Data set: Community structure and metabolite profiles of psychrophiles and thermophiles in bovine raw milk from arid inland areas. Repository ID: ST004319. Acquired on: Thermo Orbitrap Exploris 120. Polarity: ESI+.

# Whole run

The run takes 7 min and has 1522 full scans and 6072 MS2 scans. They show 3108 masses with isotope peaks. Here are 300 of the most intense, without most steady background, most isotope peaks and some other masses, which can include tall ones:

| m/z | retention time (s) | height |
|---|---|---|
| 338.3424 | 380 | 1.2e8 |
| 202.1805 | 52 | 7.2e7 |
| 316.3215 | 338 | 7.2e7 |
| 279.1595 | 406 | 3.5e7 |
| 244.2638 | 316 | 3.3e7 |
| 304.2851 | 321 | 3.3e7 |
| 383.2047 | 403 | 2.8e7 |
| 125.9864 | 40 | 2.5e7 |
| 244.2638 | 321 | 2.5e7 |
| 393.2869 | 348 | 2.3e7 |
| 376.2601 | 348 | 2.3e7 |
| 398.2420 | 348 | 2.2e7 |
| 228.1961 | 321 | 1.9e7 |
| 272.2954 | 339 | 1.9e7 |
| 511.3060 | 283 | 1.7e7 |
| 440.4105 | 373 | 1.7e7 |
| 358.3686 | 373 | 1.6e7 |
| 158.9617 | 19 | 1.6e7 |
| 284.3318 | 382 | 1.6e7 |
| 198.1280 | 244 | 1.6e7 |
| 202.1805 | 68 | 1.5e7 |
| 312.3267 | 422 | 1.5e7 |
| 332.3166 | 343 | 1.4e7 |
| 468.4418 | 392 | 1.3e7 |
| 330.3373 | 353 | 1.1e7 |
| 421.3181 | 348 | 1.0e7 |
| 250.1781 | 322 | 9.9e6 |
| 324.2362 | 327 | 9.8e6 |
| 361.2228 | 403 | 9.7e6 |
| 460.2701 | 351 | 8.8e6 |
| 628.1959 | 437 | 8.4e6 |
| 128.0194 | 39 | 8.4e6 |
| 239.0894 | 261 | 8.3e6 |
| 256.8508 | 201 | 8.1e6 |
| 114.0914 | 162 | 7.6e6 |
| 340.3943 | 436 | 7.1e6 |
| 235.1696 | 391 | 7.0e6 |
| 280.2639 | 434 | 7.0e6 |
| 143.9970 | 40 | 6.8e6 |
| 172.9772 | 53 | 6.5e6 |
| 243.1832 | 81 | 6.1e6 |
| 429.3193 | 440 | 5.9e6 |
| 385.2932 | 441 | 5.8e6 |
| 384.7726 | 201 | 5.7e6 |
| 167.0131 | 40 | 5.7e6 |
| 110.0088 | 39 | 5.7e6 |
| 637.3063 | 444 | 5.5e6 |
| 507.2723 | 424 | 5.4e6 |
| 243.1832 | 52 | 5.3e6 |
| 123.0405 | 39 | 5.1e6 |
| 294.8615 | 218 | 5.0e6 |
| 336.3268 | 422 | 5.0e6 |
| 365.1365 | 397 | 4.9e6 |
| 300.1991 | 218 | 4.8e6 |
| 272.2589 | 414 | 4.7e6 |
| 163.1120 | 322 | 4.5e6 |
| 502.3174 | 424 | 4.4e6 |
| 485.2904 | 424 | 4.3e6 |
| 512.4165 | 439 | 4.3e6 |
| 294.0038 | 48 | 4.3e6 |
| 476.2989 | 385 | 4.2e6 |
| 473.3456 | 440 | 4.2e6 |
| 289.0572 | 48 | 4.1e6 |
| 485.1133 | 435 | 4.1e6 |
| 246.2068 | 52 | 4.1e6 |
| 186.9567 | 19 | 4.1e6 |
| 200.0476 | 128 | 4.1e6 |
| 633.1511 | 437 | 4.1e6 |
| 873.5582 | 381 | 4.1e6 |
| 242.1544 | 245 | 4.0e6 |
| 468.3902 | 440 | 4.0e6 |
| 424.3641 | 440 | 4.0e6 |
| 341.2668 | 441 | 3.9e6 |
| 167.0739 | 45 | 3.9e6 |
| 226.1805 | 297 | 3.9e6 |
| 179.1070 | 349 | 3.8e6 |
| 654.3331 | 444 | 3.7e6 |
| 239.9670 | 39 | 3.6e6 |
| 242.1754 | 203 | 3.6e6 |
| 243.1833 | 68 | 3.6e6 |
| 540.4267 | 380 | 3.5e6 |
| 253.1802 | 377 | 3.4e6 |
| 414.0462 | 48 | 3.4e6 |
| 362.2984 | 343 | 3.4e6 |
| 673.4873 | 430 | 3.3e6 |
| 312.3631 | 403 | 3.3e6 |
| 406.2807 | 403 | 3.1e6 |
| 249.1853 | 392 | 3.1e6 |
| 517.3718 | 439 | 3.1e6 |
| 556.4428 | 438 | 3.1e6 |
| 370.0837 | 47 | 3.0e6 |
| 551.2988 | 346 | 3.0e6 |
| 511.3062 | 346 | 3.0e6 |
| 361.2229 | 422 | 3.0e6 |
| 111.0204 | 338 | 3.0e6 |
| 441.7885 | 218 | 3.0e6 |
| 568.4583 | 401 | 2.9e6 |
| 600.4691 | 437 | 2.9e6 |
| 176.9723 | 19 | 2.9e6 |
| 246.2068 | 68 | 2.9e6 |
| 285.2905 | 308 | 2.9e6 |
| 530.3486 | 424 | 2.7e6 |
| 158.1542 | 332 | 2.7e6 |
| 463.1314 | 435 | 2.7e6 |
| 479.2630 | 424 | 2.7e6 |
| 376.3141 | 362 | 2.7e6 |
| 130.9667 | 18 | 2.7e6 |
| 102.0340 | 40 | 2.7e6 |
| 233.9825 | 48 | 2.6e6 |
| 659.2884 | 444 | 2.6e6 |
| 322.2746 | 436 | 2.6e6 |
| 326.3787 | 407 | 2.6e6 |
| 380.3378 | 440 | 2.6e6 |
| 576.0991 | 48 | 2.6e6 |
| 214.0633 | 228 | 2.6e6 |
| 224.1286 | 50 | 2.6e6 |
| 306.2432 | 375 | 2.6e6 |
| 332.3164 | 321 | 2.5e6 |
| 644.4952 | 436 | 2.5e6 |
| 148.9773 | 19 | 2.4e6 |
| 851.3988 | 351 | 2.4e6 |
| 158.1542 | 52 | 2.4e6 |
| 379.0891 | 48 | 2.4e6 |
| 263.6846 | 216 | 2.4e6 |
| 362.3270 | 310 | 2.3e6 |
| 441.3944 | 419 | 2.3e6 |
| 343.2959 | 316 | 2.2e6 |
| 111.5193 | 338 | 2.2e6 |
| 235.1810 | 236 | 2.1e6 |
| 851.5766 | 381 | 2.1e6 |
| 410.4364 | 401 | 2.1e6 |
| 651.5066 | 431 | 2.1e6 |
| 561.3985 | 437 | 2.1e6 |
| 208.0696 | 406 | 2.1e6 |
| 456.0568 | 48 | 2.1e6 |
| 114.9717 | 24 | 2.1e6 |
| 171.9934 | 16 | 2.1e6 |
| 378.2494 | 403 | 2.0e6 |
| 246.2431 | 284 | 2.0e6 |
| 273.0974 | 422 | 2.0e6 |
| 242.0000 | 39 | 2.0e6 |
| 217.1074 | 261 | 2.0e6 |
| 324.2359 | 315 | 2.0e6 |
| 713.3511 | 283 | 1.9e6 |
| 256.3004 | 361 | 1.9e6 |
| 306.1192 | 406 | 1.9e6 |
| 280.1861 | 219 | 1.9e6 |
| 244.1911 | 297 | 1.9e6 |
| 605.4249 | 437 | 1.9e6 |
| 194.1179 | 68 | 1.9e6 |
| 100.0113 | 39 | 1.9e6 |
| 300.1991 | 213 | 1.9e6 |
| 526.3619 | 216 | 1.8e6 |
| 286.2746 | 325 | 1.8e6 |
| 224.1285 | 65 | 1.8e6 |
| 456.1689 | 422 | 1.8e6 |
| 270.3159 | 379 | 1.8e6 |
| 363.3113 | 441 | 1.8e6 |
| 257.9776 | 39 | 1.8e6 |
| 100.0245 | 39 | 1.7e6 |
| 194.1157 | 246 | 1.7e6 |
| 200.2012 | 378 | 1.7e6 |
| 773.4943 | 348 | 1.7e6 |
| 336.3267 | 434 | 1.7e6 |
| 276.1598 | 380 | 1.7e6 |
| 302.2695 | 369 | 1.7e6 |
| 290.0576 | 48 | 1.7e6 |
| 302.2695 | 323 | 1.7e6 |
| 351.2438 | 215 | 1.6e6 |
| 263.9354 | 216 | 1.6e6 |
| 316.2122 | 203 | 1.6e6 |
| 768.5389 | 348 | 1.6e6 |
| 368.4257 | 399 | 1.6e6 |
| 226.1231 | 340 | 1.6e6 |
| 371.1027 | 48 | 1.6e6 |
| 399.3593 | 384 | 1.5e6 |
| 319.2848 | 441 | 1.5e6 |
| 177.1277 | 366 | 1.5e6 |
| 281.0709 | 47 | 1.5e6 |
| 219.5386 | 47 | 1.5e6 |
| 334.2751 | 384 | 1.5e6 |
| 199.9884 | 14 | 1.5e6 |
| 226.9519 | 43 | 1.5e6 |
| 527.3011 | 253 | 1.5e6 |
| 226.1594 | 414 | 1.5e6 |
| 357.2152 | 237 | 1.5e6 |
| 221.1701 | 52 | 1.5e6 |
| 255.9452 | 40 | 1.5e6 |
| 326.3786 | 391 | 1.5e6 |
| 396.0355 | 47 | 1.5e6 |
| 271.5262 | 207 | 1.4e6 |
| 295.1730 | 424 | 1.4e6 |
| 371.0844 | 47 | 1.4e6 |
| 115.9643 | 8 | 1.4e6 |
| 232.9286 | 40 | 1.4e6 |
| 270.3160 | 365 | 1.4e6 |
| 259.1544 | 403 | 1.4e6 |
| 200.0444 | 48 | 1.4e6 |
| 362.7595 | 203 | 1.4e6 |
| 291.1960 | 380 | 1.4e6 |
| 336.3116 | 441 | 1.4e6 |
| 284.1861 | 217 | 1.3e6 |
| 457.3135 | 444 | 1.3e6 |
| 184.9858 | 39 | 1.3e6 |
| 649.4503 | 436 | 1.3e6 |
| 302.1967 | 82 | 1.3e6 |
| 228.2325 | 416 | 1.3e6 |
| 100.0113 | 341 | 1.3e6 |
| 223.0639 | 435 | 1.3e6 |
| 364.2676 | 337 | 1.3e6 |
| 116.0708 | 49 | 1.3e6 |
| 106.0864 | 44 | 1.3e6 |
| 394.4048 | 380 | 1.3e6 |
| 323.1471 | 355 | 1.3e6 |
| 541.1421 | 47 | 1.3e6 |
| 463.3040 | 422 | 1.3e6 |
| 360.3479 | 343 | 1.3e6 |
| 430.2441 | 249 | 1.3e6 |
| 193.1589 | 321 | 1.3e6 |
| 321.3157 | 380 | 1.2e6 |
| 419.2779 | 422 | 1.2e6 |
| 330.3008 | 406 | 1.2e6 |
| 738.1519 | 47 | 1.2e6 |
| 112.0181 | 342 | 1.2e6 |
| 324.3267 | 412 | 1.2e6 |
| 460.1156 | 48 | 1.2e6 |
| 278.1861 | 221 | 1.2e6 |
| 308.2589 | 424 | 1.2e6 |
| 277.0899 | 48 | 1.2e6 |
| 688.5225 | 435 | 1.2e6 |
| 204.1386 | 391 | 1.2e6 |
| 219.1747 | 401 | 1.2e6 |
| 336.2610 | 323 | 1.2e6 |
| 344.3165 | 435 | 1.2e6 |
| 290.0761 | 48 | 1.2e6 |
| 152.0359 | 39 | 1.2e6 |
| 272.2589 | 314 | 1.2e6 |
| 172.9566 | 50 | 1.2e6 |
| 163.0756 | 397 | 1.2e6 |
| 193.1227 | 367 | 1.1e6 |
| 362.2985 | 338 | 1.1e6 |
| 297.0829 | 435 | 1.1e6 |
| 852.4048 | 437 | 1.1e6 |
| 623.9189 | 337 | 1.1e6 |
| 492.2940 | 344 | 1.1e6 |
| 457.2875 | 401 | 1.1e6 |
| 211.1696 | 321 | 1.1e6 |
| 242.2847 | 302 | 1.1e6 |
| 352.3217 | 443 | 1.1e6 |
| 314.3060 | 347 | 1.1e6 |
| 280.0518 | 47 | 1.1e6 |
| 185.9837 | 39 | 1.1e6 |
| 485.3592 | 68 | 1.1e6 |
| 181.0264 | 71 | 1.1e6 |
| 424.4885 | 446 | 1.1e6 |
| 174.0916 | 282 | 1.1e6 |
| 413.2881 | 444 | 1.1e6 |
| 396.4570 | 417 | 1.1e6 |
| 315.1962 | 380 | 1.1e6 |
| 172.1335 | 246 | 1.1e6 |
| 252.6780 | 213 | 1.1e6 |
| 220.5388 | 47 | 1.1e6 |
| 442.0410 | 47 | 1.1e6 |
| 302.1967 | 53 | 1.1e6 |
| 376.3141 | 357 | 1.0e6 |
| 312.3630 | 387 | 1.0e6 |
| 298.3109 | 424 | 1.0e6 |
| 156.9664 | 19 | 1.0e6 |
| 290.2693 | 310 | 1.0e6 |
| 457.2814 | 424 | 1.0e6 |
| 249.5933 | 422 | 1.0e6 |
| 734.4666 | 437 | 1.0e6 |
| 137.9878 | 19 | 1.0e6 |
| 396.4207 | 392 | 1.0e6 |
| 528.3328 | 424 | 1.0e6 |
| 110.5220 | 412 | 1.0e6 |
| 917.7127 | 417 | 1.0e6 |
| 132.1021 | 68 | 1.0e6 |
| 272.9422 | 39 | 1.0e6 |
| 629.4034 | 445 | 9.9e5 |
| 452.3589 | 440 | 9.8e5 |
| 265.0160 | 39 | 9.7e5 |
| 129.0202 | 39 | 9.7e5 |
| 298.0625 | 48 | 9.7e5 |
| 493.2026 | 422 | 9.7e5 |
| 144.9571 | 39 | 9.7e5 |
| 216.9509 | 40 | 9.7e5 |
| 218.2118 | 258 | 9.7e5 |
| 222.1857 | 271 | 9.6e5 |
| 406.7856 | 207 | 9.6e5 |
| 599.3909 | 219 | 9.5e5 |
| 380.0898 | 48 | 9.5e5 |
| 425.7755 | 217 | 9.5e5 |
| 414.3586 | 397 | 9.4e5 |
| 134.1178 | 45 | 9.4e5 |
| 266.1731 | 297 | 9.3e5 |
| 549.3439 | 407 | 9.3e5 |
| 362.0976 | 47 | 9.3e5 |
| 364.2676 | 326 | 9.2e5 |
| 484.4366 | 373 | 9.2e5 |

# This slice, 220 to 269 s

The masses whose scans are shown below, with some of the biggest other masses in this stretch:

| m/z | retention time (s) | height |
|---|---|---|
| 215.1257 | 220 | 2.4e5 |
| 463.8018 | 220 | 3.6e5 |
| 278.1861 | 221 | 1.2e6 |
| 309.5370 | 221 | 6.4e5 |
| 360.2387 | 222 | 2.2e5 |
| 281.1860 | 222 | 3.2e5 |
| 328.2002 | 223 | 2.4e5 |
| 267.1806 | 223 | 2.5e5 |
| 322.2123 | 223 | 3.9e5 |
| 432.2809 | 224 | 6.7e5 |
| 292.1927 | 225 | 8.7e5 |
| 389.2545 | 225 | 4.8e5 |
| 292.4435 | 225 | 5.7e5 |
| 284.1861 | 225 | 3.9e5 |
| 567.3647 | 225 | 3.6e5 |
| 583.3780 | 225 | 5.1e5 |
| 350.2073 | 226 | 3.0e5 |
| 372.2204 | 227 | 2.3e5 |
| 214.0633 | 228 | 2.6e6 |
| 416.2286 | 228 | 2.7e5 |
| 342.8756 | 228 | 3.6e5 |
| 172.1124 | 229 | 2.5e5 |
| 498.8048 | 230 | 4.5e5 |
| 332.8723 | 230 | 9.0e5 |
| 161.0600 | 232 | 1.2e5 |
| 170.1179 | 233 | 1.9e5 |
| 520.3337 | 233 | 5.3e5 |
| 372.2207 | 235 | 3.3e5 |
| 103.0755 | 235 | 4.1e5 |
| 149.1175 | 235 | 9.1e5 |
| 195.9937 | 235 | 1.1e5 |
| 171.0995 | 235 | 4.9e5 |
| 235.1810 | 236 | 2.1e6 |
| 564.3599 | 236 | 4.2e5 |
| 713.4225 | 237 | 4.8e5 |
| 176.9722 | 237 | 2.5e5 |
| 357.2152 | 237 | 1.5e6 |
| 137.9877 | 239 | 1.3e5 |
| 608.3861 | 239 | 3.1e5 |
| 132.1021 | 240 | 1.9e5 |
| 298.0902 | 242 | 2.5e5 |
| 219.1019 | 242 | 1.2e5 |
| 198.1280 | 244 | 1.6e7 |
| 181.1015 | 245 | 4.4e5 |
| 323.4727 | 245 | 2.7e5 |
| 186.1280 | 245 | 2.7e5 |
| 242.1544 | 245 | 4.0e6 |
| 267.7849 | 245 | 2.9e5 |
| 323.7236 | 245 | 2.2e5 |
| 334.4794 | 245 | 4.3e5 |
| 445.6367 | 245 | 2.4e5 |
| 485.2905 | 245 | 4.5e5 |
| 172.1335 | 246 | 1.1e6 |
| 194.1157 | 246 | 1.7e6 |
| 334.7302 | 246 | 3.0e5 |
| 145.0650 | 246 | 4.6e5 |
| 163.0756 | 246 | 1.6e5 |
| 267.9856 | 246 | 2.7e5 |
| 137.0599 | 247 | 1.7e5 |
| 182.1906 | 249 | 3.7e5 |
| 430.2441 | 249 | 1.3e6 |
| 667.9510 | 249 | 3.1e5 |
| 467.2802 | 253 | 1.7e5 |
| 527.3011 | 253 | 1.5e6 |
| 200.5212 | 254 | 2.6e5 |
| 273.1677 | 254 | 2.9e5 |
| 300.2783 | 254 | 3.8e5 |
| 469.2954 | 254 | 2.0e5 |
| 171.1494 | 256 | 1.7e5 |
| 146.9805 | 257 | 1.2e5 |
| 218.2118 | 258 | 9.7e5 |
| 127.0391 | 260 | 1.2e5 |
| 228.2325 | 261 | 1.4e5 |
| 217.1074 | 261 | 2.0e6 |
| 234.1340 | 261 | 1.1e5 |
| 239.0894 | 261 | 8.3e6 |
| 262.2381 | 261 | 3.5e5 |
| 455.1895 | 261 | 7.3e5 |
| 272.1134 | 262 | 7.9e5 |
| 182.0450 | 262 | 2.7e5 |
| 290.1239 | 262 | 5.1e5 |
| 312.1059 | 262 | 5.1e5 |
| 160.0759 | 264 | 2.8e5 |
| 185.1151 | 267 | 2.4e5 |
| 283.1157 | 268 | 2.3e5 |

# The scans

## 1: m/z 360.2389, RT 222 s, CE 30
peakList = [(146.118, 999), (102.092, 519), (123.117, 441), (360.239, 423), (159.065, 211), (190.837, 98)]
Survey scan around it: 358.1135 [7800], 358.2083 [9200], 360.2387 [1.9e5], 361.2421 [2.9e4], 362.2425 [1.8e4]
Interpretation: Ion formula C18H34NO6+; adduct and structure open.
Assigned peaks:
- m/z 102.092 C5H12NO+
- m/z 123.117 C9H15+
- m/z 146.118 C7H16NO2+
- m/z 159.065 C7H11O4+
- m/z 360.239 C18H34NO6+ precursor

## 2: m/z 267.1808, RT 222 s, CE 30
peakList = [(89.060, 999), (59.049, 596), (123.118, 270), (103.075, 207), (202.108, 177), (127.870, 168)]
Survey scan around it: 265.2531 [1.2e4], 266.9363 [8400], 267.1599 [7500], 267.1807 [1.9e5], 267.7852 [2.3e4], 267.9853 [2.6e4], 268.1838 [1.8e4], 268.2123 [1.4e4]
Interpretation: Likely formula C12H26O6 ([M+H]+, ion C12H27O6+).
Ranked candidates for C12H26O6 [M+H]+:
- 8% CC(O)COCCOCCOCCOCC(C)O
- 5% CC(CO)OCCOCCOCCOC(C)CO
- 5% OCCCOCCOCCOCCOCCCO
- 4% CC(CO)OCC(C)OCCOCCOCCO (in silico)
- 3% CC(O)COC(C)COCCOCCOCCO (in silico)
- 75% something else
Assigned peaks:
- m/z 59.049 C3H7O+
- m/z 89.060 C4H9O2+
- m/z 103.075 C5H11O2+
- m/z 123.118 C9H15+

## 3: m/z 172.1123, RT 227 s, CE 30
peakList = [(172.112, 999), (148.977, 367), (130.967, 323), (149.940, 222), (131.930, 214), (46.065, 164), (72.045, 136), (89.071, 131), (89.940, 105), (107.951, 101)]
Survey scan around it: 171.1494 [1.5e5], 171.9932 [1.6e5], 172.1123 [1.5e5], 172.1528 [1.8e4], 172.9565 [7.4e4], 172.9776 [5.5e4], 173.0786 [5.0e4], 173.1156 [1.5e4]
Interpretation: Unknown. The spectrum may be mixed.

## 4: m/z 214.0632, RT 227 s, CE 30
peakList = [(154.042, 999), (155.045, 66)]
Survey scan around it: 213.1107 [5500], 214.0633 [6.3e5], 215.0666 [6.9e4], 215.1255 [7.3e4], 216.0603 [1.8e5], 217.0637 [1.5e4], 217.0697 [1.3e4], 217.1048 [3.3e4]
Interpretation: Likely formula C10H12ClNO2 ([M+H]+, ion C10H13ClNO2+).
Assigned peaks:
- m/z 154.042 C8H9ClN+

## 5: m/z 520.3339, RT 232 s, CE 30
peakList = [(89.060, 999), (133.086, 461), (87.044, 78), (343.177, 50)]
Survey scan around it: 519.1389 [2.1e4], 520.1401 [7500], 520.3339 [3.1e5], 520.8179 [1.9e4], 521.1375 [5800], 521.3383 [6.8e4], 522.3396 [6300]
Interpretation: Best structure, with high confidence: undecaethylene glycol, OCCOCCOCCOCCOCCOCCOCCOCCOCCOCCOCCO (C22H46O12, [M+NH4]+).
Ranked candidates for C22H46O12 [M+NH4]+:
- 95% undecaethylene glycol, OCCOCCOCCOCCOCCOCCOCCOCCOCCOCCOCCO
- 5% something else
Assigned peaks:
- m/z 87.044 C4H7O2+
- m/z 89.060 C4H9O2+ from *CCOCCO
- m/z 133.086 C6H13O3+ from *CCOCCOCCO

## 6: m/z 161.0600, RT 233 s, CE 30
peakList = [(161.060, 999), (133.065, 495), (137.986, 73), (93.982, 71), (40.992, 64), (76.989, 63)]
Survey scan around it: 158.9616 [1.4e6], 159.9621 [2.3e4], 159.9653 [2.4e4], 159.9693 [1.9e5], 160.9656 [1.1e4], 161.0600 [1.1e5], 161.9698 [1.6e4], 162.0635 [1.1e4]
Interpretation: Ion formula C10H9O2+; adduct and structure open.
Assigned peaks:
- m/z 133.065 C9H9O+
- m/z 161.060 C10H9O2+ precursor

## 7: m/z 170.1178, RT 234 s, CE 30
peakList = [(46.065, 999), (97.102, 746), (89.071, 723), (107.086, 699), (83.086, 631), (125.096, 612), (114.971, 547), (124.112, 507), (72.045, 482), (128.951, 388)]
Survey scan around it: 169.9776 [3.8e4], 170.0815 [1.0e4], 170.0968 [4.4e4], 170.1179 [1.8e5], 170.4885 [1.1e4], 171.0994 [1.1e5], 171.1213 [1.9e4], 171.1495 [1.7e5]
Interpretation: Ion formula C9H16NO2+; adduct and structure open.
Assigned peaks:
- m/z 46.065 C2H8N+
- m/z 72.045 C3H6NO+
- m/z 83.086 C6H11+
- m/z 97.102 C7H13+
- m/z 107.086 C8H11+
- m/z 124.112 C8H14N+
- m/z 125.096 C8H13O+

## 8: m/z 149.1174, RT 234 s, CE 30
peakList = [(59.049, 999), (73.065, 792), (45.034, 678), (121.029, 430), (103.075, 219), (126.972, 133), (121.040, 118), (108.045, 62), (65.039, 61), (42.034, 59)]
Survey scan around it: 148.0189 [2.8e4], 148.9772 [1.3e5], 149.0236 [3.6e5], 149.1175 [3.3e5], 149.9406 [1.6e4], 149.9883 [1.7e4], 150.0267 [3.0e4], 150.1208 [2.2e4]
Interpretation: Likely formula C7H16O3 ([M+H]+, ion C7H17O3+). Likely class: Organooxygen compounds.
Ranked candidates for C7H16O3 [M+H]+:
- 46% 1-ethoxy-2-(2-methoxyethoxy)ethane, CCOCCOCCOC
- 54% something else
Assigned peaks:
- m/z 45.034 C2H5O+
- m/z 59.049 C3H7O+
- m/z 65.039 C5H5+
- m/z 73.065 C4H9O+
- m/z 103.075 C5H11O2+

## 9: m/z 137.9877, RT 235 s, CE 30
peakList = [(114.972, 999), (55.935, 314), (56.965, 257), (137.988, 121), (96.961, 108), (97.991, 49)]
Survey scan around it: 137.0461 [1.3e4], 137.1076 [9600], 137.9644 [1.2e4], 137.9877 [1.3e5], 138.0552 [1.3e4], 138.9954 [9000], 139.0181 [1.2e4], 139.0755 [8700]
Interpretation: Reads as inorganic or metal-containing ion.

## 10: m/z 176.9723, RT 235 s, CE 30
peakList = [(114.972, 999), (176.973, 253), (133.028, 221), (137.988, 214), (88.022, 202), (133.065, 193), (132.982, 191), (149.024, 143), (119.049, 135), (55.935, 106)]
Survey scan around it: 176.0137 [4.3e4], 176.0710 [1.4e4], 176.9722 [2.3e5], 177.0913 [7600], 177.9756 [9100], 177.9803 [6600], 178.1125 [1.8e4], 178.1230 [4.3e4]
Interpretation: Reads as inorganic or metal-containing ion.

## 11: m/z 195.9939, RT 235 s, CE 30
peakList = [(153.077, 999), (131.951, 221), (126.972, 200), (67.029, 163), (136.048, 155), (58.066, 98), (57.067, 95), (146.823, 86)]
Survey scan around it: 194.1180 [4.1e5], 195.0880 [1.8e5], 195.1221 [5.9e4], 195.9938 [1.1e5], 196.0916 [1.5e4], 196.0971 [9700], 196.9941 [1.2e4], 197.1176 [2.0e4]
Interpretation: Not annotated.

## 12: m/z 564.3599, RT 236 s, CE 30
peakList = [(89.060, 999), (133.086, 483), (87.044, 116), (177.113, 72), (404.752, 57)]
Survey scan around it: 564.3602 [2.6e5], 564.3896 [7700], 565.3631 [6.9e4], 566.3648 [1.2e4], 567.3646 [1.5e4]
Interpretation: Best structure, with high confidence: dodecaethylene glycol, OCCOCCOCCOCCOCCOCCOCCOCCOCCOCCOCCOCCO (C24H50O13, [M+NH4]+).
Ranked candidates for C24H50O13 [M+NH4]+:
- 97% dodecaethylene glycol, OCCOCCOCCOCCOCCOCCOCCOCCOCCOCCOCCOCCO
- 3% something else
Assigned peaks:
- m/z 87.044 C4H7O2+
- m/z 89.060 C4H9O2+ from *CCOCCO
- m/z 133.086 C6H13O3+ from *CCOCCOCCO
- m/z 177.113 C8H17O4+ from *CCOCCOCCOCCO

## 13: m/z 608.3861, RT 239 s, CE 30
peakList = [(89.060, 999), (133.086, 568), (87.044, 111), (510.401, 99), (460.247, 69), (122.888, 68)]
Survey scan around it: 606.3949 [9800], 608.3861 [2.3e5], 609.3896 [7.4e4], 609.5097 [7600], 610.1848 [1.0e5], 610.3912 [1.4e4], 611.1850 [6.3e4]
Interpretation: Best structure, with high confidence: HO-PEG13-OH, OCCOCCOCCOCCOCCOCCOCCOCCOCCOCCOCCOCCOCCO (C26H54O14, [M+NH4]+).
Ranked candidates for C26H54O14 [M+NH4]+:
- 95% HO-PEG13-OH, OCCOCCOCCOCCOCCOCCOCCOCCOCCOCCOCCOCCOCCO
- 5% something else
Assigned peaks:
- m/z 87.044 C4H7O2+
- m/z 89.060 C4H9O2+ from *CCOCCO
- m/z 133.086 C6H13O3+ from *CCOCCOCCO

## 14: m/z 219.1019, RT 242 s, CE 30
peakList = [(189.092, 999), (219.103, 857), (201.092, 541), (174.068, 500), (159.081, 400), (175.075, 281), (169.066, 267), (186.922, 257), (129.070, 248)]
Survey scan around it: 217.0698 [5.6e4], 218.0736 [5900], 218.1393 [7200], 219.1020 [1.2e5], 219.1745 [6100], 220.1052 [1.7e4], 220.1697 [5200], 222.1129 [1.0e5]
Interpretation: Ion formula C13H15O3+; adduct and structure open.
Assigned peaks:
- m/z 129.070 C10H9+
- m/z 159.081 C11H11O+
- m/z 174.068 C11H10O2+•
- m/z 175.075 C11H11O2+
- m/z 189.092 C12H13O2+
- m/z 201.092 C13H13O2+
- m/z 219.103 C13H15O3+ precursor

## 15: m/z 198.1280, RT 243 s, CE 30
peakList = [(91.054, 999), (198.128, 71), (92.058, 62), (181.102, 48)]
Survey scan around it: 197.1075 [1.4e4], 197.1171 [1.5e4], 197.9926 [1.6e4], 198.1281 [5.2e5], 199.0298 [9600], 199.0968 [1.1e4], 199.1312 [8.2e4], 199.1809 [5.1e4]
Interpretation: Ion formula C14H16N+; adduct and structure open. Likely class: Benzene and substituted derivatives.
Assigned peaks:
- m/z 91.054 C7H7+
- m/z 181.102 C14H13+
- m/z 198.128 C14H16N+ precursor

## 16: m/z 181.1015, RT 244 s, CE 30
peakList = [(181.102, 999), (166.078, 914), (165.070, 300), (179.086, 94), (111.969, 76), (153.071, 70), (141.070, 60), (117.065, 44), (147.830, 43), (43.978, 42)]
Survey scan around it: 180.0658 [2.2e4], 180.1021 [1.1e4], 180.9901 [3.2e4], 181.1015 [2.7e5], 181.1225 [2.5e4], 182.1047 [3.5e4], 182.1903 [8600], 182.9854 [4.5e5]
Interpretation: Ion formula C14H13+; adduct and structure open.
Assigned peaks:
- m/z 141.070 C11H9+
- m/z 153.071 C12H9+
- m/z 165.070 C13H9+
- m/z 166.078 C13H10+•
- m/z 181.102 C14H13+ precursor

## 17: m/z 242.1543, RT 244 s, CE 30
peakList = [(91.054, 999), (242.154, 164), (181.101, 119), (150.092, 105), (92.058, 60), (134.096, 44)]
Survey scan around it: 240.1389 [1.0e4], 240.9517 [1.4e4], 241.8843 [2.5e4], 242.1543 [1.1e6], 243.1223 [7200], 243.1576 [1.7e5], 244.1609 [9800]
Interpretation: Ion formula C16H20NO+; adduct and structure open.
Assigned peaks:
- m/z 91.054 C7H7+
- m/z 134.096 C9H12N+
- m/z 150.092 C9H12NO+
- m/z 181.101 C14H13+
- m/z 242.154 C16H20NO+ precursor

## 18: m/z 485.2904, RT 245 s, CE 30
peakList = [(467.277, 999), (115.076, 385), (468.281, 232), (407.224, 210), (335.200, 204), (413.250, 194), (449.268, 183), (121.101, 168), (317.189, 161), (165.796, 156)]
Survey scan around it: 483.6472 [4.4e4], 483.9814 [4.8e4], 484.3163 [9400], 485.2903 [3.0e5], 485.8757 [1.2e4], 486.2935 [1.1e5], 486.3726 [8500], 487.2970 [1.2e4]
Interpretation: Ion formula probably C29H41O6+.

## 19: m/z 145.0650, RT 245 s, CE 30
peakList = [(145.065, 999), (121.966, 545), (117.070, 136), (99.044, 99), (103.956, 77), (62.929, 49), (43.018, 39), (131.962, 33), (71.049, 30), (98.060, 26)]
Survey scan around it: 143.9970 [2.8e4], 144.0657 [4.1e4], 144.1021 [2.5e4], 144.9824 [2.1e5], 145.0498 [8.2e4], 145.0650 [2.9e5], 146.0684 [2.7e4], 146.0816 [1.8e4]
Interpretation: Ion formula probably C10H9O+. Another ion of the same compound would help confirm this.

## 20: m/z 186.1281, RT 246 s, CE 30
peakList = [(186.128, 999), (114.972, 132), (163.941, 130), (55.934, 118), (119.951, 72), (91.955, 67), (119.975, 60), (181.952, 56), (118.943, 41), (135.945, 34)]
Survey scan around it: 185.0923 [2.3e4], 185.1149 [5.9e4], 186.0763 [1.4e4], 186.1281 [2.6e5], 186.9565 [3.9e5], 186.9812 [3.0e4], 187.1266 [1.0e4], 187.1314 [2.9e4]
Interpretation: No annotation.

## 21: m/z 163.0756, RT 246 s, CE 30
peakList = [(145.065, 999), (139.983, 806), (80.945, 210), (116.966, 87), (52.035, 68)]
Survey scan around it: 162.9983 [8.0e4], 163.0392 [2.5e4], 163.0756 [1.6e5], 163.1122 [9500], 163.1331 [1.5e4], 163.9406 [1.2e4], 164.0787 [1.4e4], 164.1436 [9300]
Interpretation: Likely formula C10H10O2 ([M+H]+, ion C10H11O2+).

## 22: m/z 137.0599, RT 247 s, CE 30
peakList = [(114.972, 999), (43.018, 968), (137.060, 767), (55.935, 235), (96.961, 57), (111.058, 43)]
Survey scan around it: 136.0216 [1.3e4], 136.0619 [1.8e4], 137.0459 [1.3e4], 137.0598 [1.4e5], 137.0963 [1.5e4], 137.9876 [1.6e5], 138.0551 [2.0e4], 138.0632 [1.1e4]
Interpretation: Ion formula probably C8H9O2+.

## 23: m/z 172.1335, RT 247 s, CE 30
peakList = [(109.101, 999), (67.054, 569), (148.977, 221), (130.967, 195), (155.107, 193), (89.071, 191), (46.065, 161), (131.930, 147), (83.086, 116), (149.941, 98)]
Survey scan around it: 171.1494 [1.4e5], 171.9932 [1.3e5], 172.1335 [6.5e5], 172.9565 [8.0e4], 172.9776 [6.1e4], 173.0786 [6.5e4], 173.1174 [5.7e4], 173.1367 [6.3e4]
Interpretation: Likely formula C9H14O2 ([M+NH4]+, ion C9H18NO2+).
Assigned peaks:
- m/z 67.054 C5H7+
- m/z 83.086 C6H11+
- m/z 109.101 C8H13+
- m/z 155.107 C9H15O2+

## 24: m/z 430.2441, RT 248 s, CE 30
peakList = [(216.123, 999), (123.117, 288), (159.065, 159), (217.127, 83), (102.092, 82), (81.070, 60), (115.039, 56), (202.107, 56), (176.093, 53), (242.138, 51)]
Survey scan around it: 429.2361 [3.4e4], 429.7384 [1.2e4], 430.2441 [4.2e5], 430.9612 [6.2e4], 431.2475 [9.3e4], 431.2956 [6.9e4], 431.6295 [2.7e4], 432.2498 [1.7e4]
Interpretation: Ion formula C21H36NO8+; adduct and structure open.
Assigned peaks:
- m/z 81.070 C6H9+
- m/z 102.092 C5H12NO+
- m/z 115.039 C5H7O3+
- m/z 123.117 C9H15+
- m/z 159.065 C7H11O4+
- m/z 176.093 C7H14NO4+
- m/z 202.107 C9H16NO4+
- m/z 216.123 C10H18NO4+
- m/z 242.138 C12H20NO4+

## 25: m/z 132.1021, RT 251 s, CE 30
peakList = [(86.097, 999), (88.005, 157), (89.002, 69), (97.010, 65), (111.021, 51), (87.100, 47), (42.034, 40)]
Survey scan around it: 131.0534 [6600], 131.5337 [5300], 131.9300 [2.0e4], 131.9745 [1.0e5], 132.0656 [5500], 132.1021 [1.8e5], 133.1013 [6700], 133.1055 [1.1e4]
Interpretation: Likely formula C6H13NO2 ([M+H]+, ion C6H14NO2+).
Ranked candidates for C6H13NO2 [M+H]+:
- 13% Leucine, CC(C)CC(N)C(=O)O
- 6% Isoleucine, CCC(C)C(N)C(=O)O
- 4% Norleucine, CCCCC(N)C(=O)O
- 77% something else
Assigned peaks:
- m/z 42.034 C2H4N+
- m/z 86.097 C5H12N+

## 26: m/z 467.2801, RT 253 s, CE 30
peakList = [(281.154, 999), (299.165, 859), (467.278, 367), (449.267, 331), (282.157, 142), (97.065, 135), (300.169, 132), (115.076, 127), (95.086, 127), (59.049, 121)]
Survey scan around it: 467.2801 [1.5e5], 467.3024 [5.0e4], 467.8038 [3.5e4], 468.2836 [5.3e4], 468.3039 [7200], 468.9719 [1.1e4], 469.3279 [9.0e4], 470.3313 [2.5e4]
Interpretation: Ion formula probably C29H39O5+.
Assigned peaks:
- m/z 59.049 C3H7O+
- m/z 95.086 C7H11+
- m/z 97.065 C6H9O+
- m/z 115.076 C6H11O2+
- m/z 281.154 C19H21O2+
- m/z 299.165 C19H23O3+
- m/z 467.278 C29H39O5+ precursor

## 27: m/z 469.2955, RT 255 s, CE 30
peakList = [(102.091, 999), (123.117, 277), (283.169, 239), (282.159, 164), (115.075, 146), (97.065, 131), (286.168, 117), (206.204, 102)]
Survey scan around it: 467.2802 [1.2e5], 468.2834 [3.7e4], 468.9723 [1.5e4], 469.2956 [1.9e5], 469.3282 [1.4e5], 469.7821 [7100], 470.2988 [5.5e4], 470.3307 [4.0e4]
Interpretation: By mass alone: 123.117 C9H15+, 115.075 C6H11O2+, 102.091 C5H12NO+, 97.065 C6H9O+.

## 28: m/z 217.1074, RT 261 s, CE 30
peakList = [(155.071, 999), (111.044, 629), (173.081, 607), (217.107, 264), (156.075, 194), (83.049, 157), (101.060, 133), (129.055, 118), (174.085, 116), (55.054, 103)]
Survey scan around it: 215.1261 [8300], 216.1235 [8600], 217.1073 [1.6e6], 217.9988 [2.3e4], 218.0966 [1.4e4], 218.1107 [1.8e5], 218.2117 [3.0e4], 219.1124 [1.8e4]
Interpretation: [M+H]+ of C10H16O5; best candidate, uncertain: Lactone G (AA-DEG), O=C1CCCCC(=O)OCCOCCO1.
Ranked candidates for C10H16O5 [M+H]+:
- 62% Lactone G (AA-DEG), O=C1CCCCC(=O)OCCOCCO1
- 38% something else
Assigned peaks:
- m/z 55.054 C4H7+
- m/z 83.049 C5H7O+
- m/z 101.060 C5H9O2+
- m/z 111.044 C6H7O2+
- m/z 129.055 C6H9O3+
- m/z 155.071 C8H11O3+
- m/z 173.081 C8H13O4+
- m/z 217.107 C10H17O5+ precursor

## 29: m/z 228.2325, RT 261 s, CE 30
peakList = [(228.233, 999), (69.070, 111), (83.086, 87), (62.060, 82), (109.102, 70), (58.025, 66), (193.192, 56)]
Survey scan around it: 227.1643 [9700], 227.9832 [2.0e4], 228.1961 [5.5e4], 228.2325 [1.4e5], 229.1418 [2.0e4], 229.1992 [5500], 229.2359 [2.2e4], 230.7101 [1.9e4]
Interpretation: Ion formula C14H30NO+; adduct and structure open.
Assigned peaks:
- m/z 62.060 C2H8NO+
- m/z 69.070 C5H9+
- m/z 83.086 C6H11+
- m/z 109.102 C8H13+
- m/z 228.233 C14H30NO+ precursor

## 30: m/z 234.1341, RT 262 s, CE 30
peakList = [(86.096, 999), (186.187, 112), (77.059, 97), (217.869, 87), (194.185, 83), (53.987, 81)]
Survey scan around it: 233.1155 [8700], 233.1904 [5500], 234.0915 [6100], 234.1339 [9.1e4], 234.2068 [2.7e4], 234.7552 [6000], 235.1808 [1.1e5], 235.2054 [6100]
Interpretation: Ion formula probably C10H20NO5+.
Assigned peaks:
- m/z 77.059 C3H9O2+
- m/z 86.096 C5H12N+

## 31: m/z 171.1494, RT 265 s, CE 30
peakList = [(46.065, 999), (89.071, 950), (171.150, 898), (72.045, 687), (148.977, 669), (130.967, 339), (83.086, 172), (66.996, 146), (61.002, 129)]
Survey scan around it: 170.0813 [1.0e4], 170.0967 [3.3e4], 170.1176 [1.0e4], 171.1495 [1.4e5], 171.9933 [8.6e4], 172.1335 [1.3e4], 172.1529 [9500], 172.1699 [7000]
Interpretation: Likely 3-Cyclohexyl-1,1-dimethylurea, CN(C)C(=O)NC1CCCCC1 (C9H18N2O, [M+H]+).
Ranked candidates for C9H18N2O [M+H]+:
- 87% 3-Cyclohexyl-1,1-dimethylurea, CN(C)C(=O)NC1CCCCC1
- 13% something else
Assigned peaks:
- m/z 46.065 C2H8N+
- m/z 72.045 C3H6NO+
- m/z 83.086 C6H11+ from *C1CCCCC1
- m/z 89.071 C3H9N2O+
- m/z 171.150 C9H19N2O+ precursor

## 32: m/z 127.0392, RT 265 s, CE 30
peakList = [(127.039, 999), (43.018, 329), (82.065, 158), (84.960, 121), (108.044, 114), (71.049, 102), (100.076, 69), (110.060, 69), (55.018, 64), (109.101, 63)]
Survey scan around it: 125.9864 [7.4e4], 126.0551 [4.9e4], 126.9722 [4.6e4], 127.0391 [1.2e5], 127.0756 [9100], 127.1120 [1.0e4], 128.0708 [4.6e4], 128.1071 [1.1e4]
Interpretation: Ion formula C6H7O3+; adduct and structure open.

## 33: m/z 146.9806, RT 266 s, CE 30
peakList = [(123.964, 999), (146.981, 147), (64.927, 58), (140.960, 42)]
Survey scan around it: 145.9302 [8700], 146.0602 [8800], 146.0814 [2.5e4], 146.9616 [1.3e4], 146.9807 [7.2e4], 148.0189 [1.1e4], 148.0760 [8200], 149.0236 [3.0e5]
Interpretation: Reads as inorganic or metal-containing ion. A better scan would help confirm this.

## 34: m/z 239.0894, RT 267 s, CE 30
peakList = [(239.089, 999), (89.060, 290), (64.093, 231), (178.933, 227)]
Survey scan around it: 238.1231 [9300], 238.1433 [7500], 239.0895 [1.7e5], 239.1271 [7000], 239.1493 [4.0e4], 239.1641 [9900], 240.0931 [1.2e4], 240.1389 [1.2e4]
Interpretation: Appears at about the same time as scan 28, and together they fit one molecule, C10H16O5, as [M+H]+ there and [M+Na]+ here. The ion is then C10H16NaO5+.

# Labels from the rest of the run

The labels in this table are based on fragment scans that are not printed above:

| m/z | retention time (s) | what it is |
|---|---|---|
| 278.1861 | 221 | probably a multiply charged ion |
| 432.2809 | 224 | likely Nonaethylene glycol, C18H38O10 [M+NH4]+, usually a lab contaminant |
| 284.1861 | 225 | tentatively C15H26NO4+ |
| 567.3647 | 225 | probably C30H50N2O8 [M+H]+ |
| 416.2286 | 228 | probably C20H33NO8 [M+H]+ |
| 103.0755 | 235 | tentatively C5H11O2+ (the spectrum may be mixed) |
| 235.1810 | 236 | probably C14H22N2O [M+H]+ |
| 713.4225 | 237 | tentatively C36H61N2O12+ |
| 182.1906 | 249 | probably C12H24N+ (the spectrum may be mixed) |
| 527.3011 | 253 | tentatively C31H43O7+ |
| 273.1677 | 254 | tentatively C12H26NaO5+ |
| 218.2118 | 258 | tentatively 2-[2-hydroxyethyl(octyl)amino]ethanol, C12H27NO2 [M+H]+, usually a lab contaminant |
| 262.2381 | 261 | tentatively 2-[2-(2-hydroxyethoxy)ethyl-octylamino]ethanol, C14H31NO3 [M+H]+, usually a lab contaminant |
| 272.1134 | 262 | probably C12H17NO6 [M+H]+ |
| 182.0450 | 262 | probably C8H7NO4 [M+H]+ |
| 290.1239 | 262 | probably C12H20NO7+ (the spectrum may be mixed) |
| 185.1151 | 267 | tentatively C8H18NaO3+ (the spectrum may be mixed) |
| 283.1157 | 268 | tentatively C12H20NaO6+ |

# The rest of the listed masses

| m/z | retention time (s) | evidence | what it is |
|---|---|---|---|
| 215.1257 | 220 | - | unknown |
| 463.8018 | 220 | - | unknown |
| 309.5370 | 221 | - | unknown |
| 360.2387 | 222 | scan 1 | C18H34NO6+ |
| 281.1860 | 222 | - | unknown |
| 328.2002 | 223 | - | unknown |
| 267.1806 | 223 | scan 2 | probably C12H26O6 [M+H]+ |
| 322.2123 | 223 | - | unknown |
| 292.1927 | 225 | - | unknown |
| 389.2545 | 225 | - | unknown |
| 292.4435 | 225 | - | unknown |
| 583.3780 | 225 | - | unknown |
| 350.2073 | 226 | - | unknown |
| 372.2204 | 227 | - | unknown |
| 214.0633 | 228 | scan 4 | probably C10H12ClNO2 [M+H]+ |
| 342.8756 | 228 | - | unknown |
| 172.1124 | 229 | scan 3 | unknown |
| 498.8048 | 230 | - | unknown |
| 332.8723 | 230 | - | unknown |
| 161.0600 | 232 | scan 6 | C10H9O2+ |
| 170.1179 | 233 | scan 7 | C9H16NO2+ |
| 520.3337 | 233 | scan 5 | undecaethylene glycol, C22H46O12 [M+NH4]+, usually a lab contaminant |
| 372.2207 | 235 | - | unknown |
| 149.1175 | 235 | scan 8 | probably C7H16O3 [M+H]+ |
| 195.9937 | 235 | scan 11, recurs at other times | unknown (perhaps background, or a peak's tail) |
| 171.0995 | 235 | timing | probably [M+Na]+ of the molecule that gives 149.1175 (C7H16O3) |
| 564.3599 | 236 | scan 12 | dodecaethylene glycol, C24H50O13 [M+NH4]+, usually a lab contaminant |
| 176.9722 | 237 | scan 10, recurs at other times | probably an inorganic or metal-containing ion (perhaps background, or a peak's tail) |
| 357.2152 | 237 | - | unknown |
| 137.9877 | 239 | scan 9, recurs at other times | probably an inorganic or metal-containing ion (perhaps background, or a peak's tail) |
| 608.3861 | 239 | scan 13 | HO-PEG13-OH, C26H54O14 [M+NH4]+, usually a lab contaminant |
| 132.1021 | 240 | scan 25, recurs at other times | probably C6H13NO2 [M+H]+ (perhaps background, or a peak's tail) |
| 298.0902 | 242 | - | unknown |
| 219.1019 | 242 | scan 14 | C13H15O3+ |
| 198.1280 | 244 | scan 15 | C14H16N+ |
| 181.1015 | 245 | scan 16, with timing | C14H13+, probably an in-source fragment of the molecule that gives 242.1544 (C16H20NO+) |
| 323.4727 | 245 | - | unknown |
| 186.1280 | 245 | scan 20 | unknown |
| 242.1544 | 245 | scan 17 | C16H20NO+ |
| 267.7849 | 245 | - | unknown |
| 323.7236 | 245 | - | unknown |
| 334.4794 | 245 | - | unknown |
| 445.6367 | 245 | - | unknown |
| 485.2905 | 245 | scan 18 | tentatively C29H41O6+ |
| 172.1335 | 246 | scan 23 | probably C9H14O2 [M+NH4]+ |
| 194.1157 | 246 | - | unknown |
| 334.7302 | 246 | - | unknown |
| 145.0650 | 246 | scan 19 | tentatively C10H9O+ |
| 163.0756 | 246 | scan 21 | probably C10H10O2 [M+H]+ |
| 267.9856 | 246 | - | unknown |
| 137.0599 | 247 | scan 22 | tentatively C8H9O2+ |
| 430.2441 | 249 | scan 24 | C21H36NO8+ |
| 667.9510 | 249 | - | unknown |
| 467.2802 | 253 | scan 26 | tentatively C29H39O5+ |
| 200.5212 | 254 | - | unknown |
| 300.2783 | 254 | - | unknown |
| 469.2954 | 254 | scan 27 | unknown |
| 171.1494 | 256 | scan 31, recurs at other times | likely 3-Cyclohexyl-1,1-dimethylurea, C9H18N2O [M+H]+ (perhaps background, or a peak's tail) |
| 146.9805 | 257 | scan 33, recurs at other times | probably an inorganic or metal-containing ion (perhaps background, or a peak's tail) |
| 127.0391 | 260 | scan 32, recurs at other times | probably C6H7O3+ (perhaps background, or a peak's tail) |
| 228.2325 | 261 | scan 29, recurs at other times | C14H30NO+ (perhaps background, or a peak's tail) |
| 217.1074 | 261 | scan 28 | tentatively Lactone G (AA-DEG), C10H16O5 [M+H]+, usually a lab contaminant |
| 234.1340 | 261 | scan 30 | tentatively C10H20NO5+ |
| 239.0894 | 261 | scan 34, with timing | probably [M+Na]+ of the molecule that gives 217.1074 (tentatively Lactone G (AA-DEG)), usually a lab contaminant |
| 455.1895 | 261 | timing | probably [2M+Na]+ of the molecule that gives 217.1074 (tentatively Lactone G (AA-DEG)), usually a lab contaminant |
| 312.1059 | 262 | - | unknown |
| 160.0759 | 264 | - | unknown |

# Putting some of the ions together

- At 235 s, 2 masses probably come from one molecule, C7H16O3: 149.1175 [M+H]+ and 171.0995 [M+Na]+.
- At 261 s, 3 masses probably come from one molecule, tentatively Lactone G (AA-DEG) (C10H16O5), usually a lab contaminant: 217.1074 [M+H]+, 239.0894 [M+Na]+ and 455.1895 [2M+Na]+.